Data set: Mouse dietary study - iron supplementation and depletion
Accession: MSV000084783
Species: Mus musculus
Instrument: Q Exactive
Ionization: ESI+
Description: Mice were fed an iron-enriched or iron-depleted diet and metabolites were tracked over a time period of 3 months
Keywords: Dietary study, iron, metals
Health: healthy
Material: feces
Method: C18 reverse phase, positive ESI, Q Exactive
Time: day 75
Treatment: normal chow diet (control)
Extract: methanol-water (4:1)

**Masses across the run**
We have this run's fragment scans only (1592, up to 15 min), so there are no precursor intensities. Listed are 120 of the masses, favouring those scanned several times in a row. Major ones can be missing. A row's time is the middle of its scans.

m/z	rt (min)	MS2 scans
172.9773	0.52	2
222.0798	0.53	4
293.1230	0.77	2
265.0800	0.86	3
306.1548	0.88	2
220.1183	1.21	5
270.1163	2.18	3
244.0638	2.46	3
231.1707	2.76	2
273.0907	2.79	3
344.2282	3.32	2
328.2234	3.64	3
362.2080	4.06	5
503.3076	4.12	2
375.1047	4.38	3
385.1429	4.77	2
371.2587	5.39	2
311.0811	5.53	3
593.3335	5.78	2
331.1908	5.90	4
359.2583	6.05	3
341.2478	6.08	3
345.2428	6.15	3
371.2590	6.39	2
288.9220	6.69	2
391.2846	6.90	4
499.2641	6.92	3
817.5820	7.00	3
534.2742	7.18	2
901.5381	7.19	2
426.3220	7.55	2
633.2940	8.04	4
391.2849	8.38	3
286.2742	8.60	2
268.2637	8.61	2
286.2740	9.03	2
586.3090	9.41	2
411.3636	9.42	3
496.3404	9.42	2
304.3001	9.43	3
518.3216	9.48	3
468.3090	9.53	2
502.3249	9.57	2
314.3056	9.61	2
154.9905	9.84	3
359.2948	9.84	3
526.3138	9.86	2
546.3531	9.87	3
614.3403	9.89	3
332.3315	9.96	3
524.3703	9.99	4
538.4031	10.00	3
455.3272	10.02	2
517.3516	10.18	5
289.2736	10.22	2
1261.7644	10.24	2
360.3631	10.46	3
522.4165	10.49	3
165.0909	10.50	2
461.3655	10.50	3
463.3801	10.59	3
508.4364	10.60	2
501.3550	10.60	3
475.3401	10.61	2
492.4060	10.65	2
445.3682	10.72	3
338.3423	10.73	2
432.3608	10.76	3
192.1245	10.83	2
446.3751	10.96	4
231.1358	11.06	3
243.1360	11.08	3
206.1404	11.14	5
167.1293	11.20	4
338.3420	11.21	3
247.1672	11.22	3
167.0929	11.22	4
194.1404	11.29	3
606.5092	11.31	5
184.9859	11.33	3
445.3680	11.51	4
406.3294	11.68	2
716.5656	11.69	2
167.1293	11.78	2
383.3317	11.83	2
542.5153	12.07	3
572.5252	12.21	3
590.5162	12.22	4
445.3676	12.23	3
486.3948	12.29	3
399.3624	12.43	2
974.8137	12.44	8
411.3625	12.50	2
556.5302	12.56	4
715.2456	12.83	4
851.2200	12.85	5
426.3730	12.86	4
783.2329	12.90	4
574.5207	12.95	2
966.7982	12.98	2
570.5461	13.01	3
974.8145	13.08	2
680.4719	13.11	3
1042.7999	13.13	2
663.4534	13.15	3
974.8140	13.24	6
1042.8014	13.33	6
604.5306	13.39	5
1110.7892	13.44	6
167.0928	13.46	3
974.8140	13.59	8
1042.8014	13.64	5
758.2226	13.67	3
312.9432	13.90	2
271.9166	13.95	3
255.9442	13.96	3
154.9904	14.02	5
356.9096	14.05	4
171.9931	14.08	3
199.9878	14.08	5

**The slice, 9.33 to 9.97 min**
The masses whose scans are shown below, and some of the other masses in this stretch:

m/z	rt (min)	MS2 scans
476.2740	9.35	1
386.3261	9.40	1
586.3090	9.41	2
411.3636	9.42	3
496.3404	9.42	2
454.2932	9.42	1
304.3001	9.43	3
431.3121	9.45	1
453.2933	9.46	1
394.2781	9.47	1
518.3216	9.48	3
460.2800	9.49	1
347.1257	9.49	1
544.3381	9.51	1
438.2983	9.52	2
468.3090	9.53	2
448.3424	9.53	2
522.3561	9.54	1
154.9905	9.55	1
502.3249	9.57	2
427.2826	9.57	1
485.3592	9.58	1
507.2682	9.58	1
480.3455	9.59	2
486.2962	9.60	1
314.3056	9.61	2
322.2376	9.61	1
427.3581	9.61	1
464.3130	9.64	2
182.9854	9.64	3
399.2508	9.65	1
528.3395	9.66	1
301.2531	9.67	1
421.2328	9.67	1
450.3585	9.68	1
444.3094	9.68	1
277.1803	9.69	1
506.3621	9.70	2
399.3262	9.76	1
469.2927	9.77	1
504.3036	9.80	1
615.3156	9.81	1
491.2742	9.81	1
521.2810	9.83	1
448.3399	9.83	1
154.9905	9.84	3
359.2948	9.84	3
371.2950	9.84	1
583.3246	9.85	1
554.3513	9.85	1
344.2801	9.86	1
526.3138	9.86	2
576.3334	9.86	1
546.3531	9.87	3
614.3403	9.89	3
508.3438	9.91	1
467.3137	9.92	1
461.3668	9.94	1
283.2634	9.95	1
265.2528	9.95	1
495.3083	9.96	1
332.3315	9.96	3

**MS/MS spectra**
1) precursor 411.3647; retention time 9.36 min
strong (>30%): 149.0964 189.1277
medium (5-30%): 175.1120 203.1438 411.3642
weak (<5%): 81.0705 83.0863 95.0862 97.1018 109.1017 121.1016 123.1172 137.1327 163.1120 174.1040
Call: Tentatively CC(C)=CCCC(C)CCCC(C)=CCCC1(C)CCc2cc(C)c(C)c(C)c2O1 or a related isomer (C29H46O, [M+H]+). Class: Prenol lipids.
Chance of each structure: CC(C)=CCCC(C)CCCC(C)=CCCC1(C)CCc2cc(C)c(C)c(C)c2O1 as [M+H]+ 0.09; CC(C)=CCCC(C)CCCC(C)CCCC1(C)CCc2c(C)c(O)c(C)c(C)c2O1 as [M+H-H2O]+ 0.06; CC(C)=CCCC(C)CCCC(C)=CCCC1(C)CCc2c(C)cc(C)c(C)c2O1 as [M+H]+ (in silico) 0.03; none of these 0.82
Fragment ions: 149.0964 C10H13O+; 175.1120 C12H15O+; 189.1277 C13H17O+; 203.1438 C14H19O+; 411.3642 C29H47O+ precursor

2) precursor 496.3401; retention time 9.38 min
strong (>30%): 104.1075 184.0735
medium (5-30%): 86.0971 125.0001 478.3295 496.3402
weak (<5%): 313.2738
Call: lysophosphatidylcholine; LPC 16:0; C24H50NO7P; [M+H]+.
Fragment ions: 86.0971 C5H12N+; 104.1075 C5H14NO+; 125.0001 C2H6O4P+; 184.0735 C5H15NO4P+; 478.3295 C24H49NO6P+ loss of H2O; 496.3402 C24H51NO7P+ precursor

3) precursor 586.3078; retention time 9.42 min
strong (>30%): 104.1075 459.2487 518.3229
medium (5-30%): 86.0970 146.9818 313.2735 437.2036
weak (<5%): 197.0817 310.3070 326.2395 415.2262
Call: Fragments with one fitting formula: 104.1075 C5H14NO+, 86.0970 C5H12N+.

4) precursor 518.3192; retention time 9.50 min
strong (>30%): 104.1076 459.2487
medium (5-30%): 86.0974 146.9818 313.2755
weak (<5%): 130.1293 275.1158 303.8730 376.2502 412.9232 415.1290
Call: Appears at about the same time as scan 2, and the two masses fit one molecule, C24H50NO7P, as [M+H]+ there and [M+Na]+ here. Likely the lipid LPC 16:0 (C24H50NO7P, [M+Na]+).
Fragment ions: 86.0974 C5H12N+; 104.1076 C5H14NO+; 146.9818 C2H5NaO4P+; 313.2755 C19H37O3+; 459.2487 C21H41NaO7P+ loss of C3H9N

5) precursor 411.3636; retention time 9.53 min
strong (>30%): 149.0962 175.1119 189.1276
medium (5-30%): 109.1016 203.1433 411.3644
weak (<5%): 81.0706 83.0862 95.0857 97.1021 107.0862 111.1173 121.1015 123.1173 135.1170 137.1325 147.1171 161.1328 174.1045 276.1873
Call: Tentatively CC(C)=CCCC(C)CCCC(C)=CCCC1(C)CCc2cc(C)c(C)c(C)c2O1 or a related isomer (C29H46O, [M+H]+). Class: Prenol lipids.
Chance of each structure: CC(C)=CCCC(C)CCCC(C)=CCCC1(C)CCc2cc(C)c(C)c(C)c2O1 as [M+H]+ 0.09; CC(C)=CCCC(C)CCCC(C)CCCC1(C)CCc2c(C)c(O)c(C)c(C)c2O1 as [M+H-H2O]+ 0.06; CC(C)=CCCC(C)CCCC(C)=CCCC1(C)CCc2c(C)cc(C)c(C)c2O1 as [M+H]+ (in silico) 0.03; none of these 0.82
Fragment ions: 81.0706 C6H9+; 95.0857 C7H11+; 97.1021 C7H13+; 109.1016 C8H13+; 123.1173 C9H15+; 149.0962 C10H13O+; 175.1119 C12H15O+; 189.1276 C13H17O+; 203.1433 C14H19O+; 411.3644 C29H47O+ precursor

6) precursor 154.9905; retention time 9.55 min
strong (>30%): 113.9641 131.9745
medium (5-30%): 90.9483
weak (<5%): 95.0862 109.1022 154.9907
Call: Probably not a sample metabolite as such: iron adduct ion, FeC4H7N2O+.

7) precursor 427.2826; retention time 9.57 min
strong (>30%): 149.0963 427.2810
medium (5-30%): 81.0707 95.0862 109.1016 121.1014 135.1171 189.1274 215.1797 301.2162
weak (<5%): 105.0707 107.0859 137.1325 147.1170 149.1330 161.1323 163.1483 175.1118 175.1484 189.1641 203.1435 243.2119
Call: Likely formula C25H40O4 ([M+Na]+, ion C25H40NaO4+).
Fragment ions: 81.0707 C6H9+; 95.0862 C7H11+; 105.0707 C8H9+; 107.0859 C8H11+; 109.1016 C8H13+; 121.1014 C9H13+; 135.1171 C10H15+; 137.1325 C10H17+; 147.1170 C11H15+; 149.0963 C10H13O+; 149.1330 C11H17+; 161.1323 C12H17+; 175.1118 C12H15O+; 175.1484 C13H19+; 189.1274 C13H17O+; 189.1641 C14H21+; 203.1435 C14H19O+; 215.1797 C16H23+; 243.2119 C18H27+ loss of C7H13NaO4; 301.2162 C20H29O2+ loss of C5H11NaO2; 427.2810 C25H40NaO4+ precursor

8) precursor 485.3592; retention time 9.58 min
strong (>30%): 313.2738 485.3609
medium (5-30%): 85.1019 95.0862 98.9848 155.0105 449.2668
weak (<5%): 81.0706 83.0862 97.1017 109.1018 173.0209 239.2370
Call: Fragments with one fitting formula: 95.0862 C7H11+, 85.1019 C6H13+.

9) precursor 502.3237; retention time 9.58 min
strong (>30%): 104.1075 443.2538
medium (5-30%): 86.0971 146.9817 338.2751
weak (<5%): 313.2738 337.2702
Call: Fragments with one fitting formula: 104.1075 C5H14NO+, 86.0971 C5H12N+.

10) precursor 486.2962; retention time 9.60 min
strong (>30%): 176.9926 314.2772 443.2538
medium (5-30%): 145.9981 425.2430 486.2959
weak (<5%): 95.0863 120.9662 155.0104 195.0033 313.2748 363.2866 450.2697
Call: Likely the lipid LPE O-18:2 (C23H46NO6P, [M+Na]+).
Fragment ions: 145.9981 C2H6NNaO3P+; 176.9926 C3H7NaO5P+; 195.0033 C3H9NaO6P+; 313.2748 C19H37O3+ loss of C4H9NNaO3P; 425.2430 C21H39NaO5P+ loss of C2H7NO; 443.2538 C21H41NaO6P+ loss of C2H5N; 486.2959 C23H46NNaO6P+ precursor

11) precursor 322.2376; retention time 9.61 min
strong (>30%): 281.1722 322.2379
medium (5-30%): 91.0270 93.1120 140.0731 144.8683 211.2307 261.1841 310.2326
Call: Tentative composition C19H32NO3+. A better scan would help confirm this.

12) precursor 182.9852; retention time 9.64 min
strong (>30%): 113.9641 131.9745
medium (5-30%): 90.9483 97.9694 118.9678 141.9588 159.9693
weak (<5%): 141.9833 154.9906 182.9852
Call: Reads as inorganic or metal-containing ion.

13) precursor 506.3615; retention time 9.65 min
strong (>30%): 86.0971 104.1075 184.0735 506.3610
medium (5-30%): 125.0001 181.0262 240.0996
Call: Tentatively the lipid LPC O-18:2 (C26H52NO6P, [M+H]+).
Fragment ions: 86.0971 C5H12N+; 104.1075 C5H14NO+; 125.0001 C2H6O4P+; 181.0262 C5H10O5P+; 184.0735 C5H15NO4P+; 240.0996 C8H19NO5P+; 506.3610 C26H53NO6P+ precursor

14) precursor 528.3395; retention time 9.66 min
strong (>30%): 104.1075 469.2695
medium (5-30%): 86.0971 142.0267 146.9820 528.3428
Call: Fragments with one fitting formula: 104.1075 C5H14NO+, 86.0971 C5H12N+.

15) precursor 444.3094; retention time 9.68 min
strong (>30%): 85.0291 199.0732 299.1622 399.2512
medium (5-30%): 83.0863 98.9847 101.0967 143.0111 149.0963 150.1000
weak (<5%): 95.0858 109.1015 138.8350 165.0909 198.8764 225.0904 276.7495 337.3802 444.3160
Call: Likely formula C20H43O7P ([M+NH4]+, ion C20H47NO7P+). A better scan would help confirm this.
Fragment ions: 83.0863 C6H11+; 85.0291 C4H5O2+; 98.9847 H4O4P+; 101.0967 C6H13O+; 143.0111 C2H8O5P+; 149.0963 C10H13O+; 199.0732 C6H16O5P+; 299.1622 C12H28O6P+ loss of C8H19NO; 399.2512 C18H40O7P+ loss of C2H7N

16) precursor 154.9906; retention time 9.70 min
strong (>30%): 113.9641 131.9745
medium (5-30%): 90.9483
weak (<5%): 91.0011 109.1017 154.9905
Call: Reads as inorganic or metal-containing ion.

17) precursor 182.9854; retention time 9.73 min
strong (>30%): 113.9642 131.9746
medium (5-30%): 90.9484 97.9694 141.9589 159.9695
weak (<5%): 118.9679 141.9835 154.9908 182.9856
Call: Reads as inorganic or metal-containing ion.

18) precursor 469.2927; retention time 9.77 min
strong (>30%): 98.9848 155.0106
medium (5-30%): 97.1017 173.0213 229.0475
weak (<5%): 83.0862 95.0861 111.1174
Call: Lipid LPG O-16:1 (C22H45O8P, [M+H]+); chains and positions are not fixed.
Fragment ions: 83.0862 C6H11+; 97.1017 C7H13+; 98.9848 H4O4P+; 155.0106 C3H8O5P+; 173.0213 C3H10O6P+; 229.0475 C6H14O7P+

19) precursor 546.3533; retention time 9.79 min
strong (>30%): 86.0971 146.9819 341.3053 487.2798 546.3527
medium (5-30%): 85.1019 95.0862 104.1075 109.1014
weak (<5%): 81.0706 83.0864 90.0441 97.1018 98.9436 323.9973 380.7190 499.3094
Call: Likely formula C26H54NO7P ([M+Na]+, ion C26H54NNaO7P+). Class: Glycerophospholipids.
Fragment ions: 85.1019 C6H13+; 86.0971 C5H12N+; 95.0862 C7H11+; 104.1075 C5H14NO+; 109.1014 C8H13+; 146.9819 C2H5NaO4P+; 341.3053 C21H41O3+; 487.2798 C23H45NaO7P+ loss of C3H9N; 546.3527 C26H54NNaO7P+ precursor

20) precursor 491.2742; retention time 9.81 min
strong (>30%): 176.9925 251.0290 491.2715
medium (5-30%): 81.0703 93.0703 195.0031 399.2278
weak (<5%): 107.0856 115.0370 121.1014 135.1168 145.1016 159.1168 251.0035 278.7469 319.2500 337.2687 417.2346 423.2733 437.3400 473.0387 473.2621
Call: Comes out with scan 18, and the two masses fit one molecule, C22H45O8P, as [M+H]+ there and [M+Na]+ here. From this scan alone: Fragments with one fitting formula: 145.1016 C11H13+, 135.1168 C10H15+, 121.1014 C9H13+, 107.0856 C8H11+, 93.0703 C7H9+, 81.0703 C6H9+.

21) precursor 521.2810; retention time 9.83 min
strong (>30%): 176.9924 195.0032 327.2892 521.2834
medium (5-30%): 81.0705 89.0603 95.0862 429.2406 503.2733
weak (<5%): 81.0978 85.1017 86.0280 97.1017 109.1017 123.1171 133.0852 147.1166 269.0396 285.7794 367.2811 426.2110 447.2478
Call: Fragments with one fitting formula: 109.1017 C8H13+, 95.0862 C7H11+, 89.0603 C4H9O2+, 81.0705 C6H9+.

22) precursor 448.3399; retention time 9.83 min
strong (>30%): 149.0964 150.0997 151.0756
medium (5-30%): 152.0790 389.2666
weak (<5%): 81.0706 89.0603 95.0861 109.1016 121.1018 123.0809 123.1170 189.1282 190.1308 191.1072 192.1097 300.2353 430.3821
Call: Precursor loses C3H9N to 389.2666. Fragments with one fitting formula: 149.0964 C10H13O+.

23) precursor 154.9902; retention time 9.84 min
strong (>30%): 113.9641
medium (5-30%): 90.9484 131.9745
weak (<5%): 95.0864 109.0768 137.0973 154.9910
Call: Probably not a sample metabolite as such: iron adduct ion, FeC4H7N2O+.

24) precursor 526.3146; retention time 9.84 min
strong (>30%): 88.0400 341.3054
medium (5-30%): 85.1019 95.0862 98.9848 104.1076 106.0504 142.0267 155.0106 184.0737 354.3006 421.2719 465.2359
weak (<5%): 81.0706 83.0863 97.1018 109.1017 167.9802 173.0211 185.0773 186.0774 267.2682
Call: Tentatively the lipid LPS 18:0 (C24H48NO9P, [M+H]+).
Fragment ions: 81.0706 C6H9+; 85.1019 C6H13+; 88.0400 C3H6NO2+; 95.0862 C7H11+; 97.1018 C7H13+; 98.9848 H4O4P+; 104.1076 C5H14NO+; 106.0504 C3H8NO3+; 109.1017 C8H13+; 142.0267 C2H9NO4P+; 155.0106 C3H8O5P+; 173.0211 C3H10O6P+; 184.0737 C5H15NO4P+; 341.3054 C21H41O3+ loss of C3H8NO6P; 354.3006 C21H40NO3+ loss of C3H9O6P; 421.2719 C21H42O6P+ loss of C3H7NO3

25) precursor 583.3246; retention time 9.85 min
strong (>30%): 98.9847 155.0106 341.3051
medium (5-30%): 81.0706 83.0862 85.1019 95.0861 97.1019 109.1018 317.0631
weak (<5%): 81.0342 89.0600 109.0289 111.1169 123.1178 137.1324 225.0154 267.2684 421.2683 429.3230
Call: Likely the lipid LPI 18:0 (C27H53O12P, [M+H-H2O]+).
Fragment ions: 81.0706 C6H9+; 83.0862 C6H11+; 85.1019 C6H13+; 95.0861 C7H11+; 97.1019 C7H13+; 98.9847 H4O4P+; 109.1018 C8H13+; 155.0106 C3H8O5P+; 267.2684 C18H35O+; 317.0631 C9H18O10P+; 341.3051 C21H41O3+

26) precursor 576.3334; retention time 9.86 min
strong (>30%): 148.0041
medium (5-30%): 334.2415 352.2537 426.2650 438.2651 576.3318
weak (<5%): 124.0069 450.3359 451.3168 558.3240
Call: Likely formula C30H51NO6S ([M+Na]+, ion C30H51NNaO6S+). Class: Prenol lipids.
Chance of each structure for C30H51NO6S [M+Na]+: Cc1c(O)cc2c(c1C)OC(C)(CCCC(C)CCCC(C)CCCC(C)C(=O)NCCS(=O)(=O)O)CC2 (in silico) 0.20; none of these 0.80
Fragment ions: 334.2415 C17H36NO3S+; 352.2537 C17H38NO4S+; 426.2650 C21H41NNaO4S+ loss of C9H10O2; 438.2651 C22H41NNaO4S+ loss of C8H10O2; 576.3318 C30H51NNaO6S+ precursor

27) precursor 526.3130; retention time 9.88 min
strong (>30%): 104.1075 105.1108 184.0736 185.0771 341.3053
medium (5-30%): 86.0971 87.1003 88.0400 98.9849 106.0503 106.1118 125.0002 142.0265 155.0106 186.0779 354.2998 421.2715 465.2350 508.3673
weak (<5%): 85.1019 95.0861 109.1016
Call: Tentatively the lipid LPS 18:0 (C24H48NO9P, [M+H]+).
Fragment ions: 86.0971 C5H12N+; 88.0400 C3H6NO2+; 95.0861 C7H11+; 98.9849 H4O4P+; 104.1075 C5H14NO+; 106.0503 C3H8NO3+; 125.0002 C2H6O4P+; 142.0265 C2H9NO4P+; 155.0106 C3H8O5P+; 184.0736 C5H15NO4P+; 341.3053 C21H41O3+ loss of C3H8NO6P; 421.2715 C21H42O6P+ loss of C3H7NO3

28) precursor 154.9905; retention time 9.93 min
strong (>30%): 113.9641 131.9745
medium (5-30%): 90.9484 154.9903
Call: Reads as inorganic or metal-containing ion.

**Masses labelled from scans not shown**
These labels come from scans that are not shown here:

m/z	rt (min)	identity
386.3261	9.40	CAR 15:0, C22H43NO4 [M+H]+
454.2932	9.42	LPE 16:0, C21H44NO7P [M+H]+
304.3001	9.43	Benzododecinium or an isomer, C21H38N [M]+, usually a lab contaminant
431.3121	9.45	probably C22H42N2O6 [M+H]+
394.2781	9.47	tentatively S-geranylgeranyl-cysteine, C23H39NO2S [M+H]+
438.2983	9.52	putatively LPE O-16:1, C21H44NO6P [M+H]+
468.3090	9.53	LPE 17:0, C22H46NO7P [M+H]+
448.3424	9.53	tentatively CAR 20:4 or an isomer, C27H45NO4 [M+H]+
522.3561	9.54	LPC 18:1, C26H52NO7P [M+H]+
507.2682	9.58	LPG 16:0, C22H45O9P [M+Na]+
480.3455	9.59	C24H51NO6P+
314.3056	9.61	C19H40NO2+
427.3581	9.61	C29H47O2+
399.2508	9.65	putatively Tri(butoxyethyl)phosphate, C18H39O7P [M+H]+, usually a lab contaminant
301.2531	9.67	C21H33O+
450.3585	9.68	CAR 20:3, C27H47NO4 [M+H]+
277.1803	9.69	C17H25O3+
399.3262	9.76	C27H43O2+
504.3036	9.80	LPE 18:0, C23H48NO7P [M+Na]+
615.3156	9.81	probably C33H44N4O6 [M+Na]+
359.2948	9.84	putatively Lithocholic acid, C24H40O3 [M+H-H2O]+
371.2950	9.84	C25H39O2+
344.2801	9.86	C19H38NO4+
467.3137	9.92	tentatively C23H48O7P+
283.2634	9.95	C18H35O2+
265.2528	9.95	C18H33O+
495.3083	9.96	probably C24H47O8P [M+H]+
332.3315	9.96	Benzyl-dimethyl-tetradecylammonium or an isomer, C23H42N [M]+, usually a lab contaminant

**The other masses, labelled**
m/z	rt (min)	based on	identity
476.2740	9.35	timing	probably [M+Na]+ of the molecule that gives 454.2932 (LPE 16:0)
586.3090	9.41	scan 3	unknown
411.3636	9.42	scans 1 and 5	tentatively CC(C)=CCCC(C)CCCC(C)=CCCC1(C)CCc2cc(C)c(C)c(C)c2O1 or an isomer, C29H46O [M+H]+
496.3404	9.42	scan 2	LPC 16:0, C24H50NO7P [M+H]+
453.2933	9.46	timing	probably [M+Na]+ of the molecule that gives 431.3121 (C22H42N2O6)
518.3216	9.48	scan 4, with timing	probably [M+Na]+ of the molecule that gives 496.3404 (LPC 16:0)
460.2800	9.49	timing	probably [M+Na]+ of the molecule that gives 438.2983 (putatively LPE O-16:1)
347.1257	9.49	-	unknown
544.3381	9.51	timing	probably [M+Na]+ of the molecule that gives 522.3561 (LPC 18:1)
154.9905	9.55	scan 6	probably an iron adduct ion
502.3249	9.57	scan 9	unknown
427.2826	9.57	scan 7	probably C25H40O4 [M+Na]+
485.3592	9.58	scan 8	unknown
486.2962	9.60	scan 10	likely LPE O-18:2, C23H46NO6P [M+Na]+
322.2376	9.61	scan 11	tentatively C19H32NO3+
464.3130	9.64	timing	probably [M+H]+ of the molecule that gives 486.2962 (likely LPE O-18:2)
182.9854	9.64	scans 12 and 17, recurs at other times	probably an inorganic or metal-containing ion (perhaps background, or a peak's tail)
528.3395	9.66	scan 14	unknown
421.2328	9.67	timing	probably [M+Na]+ of the molecule that gives 399.2508 (putatively Tri(butoxyethyl)phosphate), usually a lab contaminant
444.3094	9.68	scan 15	probably C20H43O7P [M+NH4]+
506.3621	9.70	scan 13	tentatively LPC O-18:2, C26H52NO6P [M+H]+
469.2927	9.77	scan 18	LPG O-16:1, C22H45O8P [M+H]+
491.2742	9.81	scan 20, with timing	probably [M+Na]+ of the molecule that gives 469.2927 (LPG O-16:1)
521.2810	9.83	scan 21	unknown
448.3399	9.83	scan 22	unknown
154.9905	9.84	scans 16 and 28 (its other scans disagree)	probably an inorganic or metal-containing ion
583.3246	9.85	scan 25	likely LPI 18:0, C27H53O12P [M+H-H2O]+
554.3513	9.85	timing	probably [M+H]+ of the molecule that gives 576.3334 (C30H51NO6S)
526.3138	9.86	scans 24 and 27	tentatively LPS 18:0, C24H48NO9P [M+H]+
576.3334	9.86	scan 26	probably C30H51NO6S [M+Na]+
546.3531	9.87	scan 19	probably C26H54NO7P [M+Na]+
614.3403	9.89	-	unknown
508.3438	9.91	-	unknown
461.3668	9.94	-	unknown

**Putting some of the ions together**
- At 9.42 min, 2 masses probably come from one molecule, LPC 16:0 (C24H50NO7P): 496.3404 [M+H]+ and 518.3216 [M+Na]+.
- At 9.42 min, 2 masses probably come from one molecule, LPE 16:0 (C21H44NO7P): 454.2932 [M+H]+ and 476.2740 [M+Na]+.
- At 9.45 min, 2 masses probably come from one molecule, C22H42N2O6: 431.3121 [M+H]+ and 453.2933 [M+Na]+.
- At 9.52 min, 2 masses probably come from one molecule, putatively LPE O-16:1 (C21H44NO6P): 438.2983 [M+H]+ and 460.2800 [M+Na]+.
- At 9.54 min, 2 masses probably come from one molecule, LPC 18:1 (C26H52NO7P): 522.3561 [M+H]+ and 544.3381 [M+Na]+.
- At 9.60 min, 2 masses probably come from one molecule, likely LPE O-18:2 (C23H46NO6P): 486.2962 [M+Na]+ and 464.3130 [M+H]+.
- At 9.65 min, 2 masses probably come from one molecule, putatively Tri(butoxyethyl)phosphate (C18H39O7P), usually a lab contaminant: 399.2508 [M+H]+ and 421.2328 [M+Na]+.
- At 9.77 min, 2 masses probably come from one molecule, LPG O-16:1 (C22H45O8P): 469.2927 [M+H]+ and 491.2742 [M+Na]+.
- At 9.86 min, 2 masses probably come from one molecule, C30H51NO6S: 576.3334 [M+Na]+ and 554.3513 [M+H]+.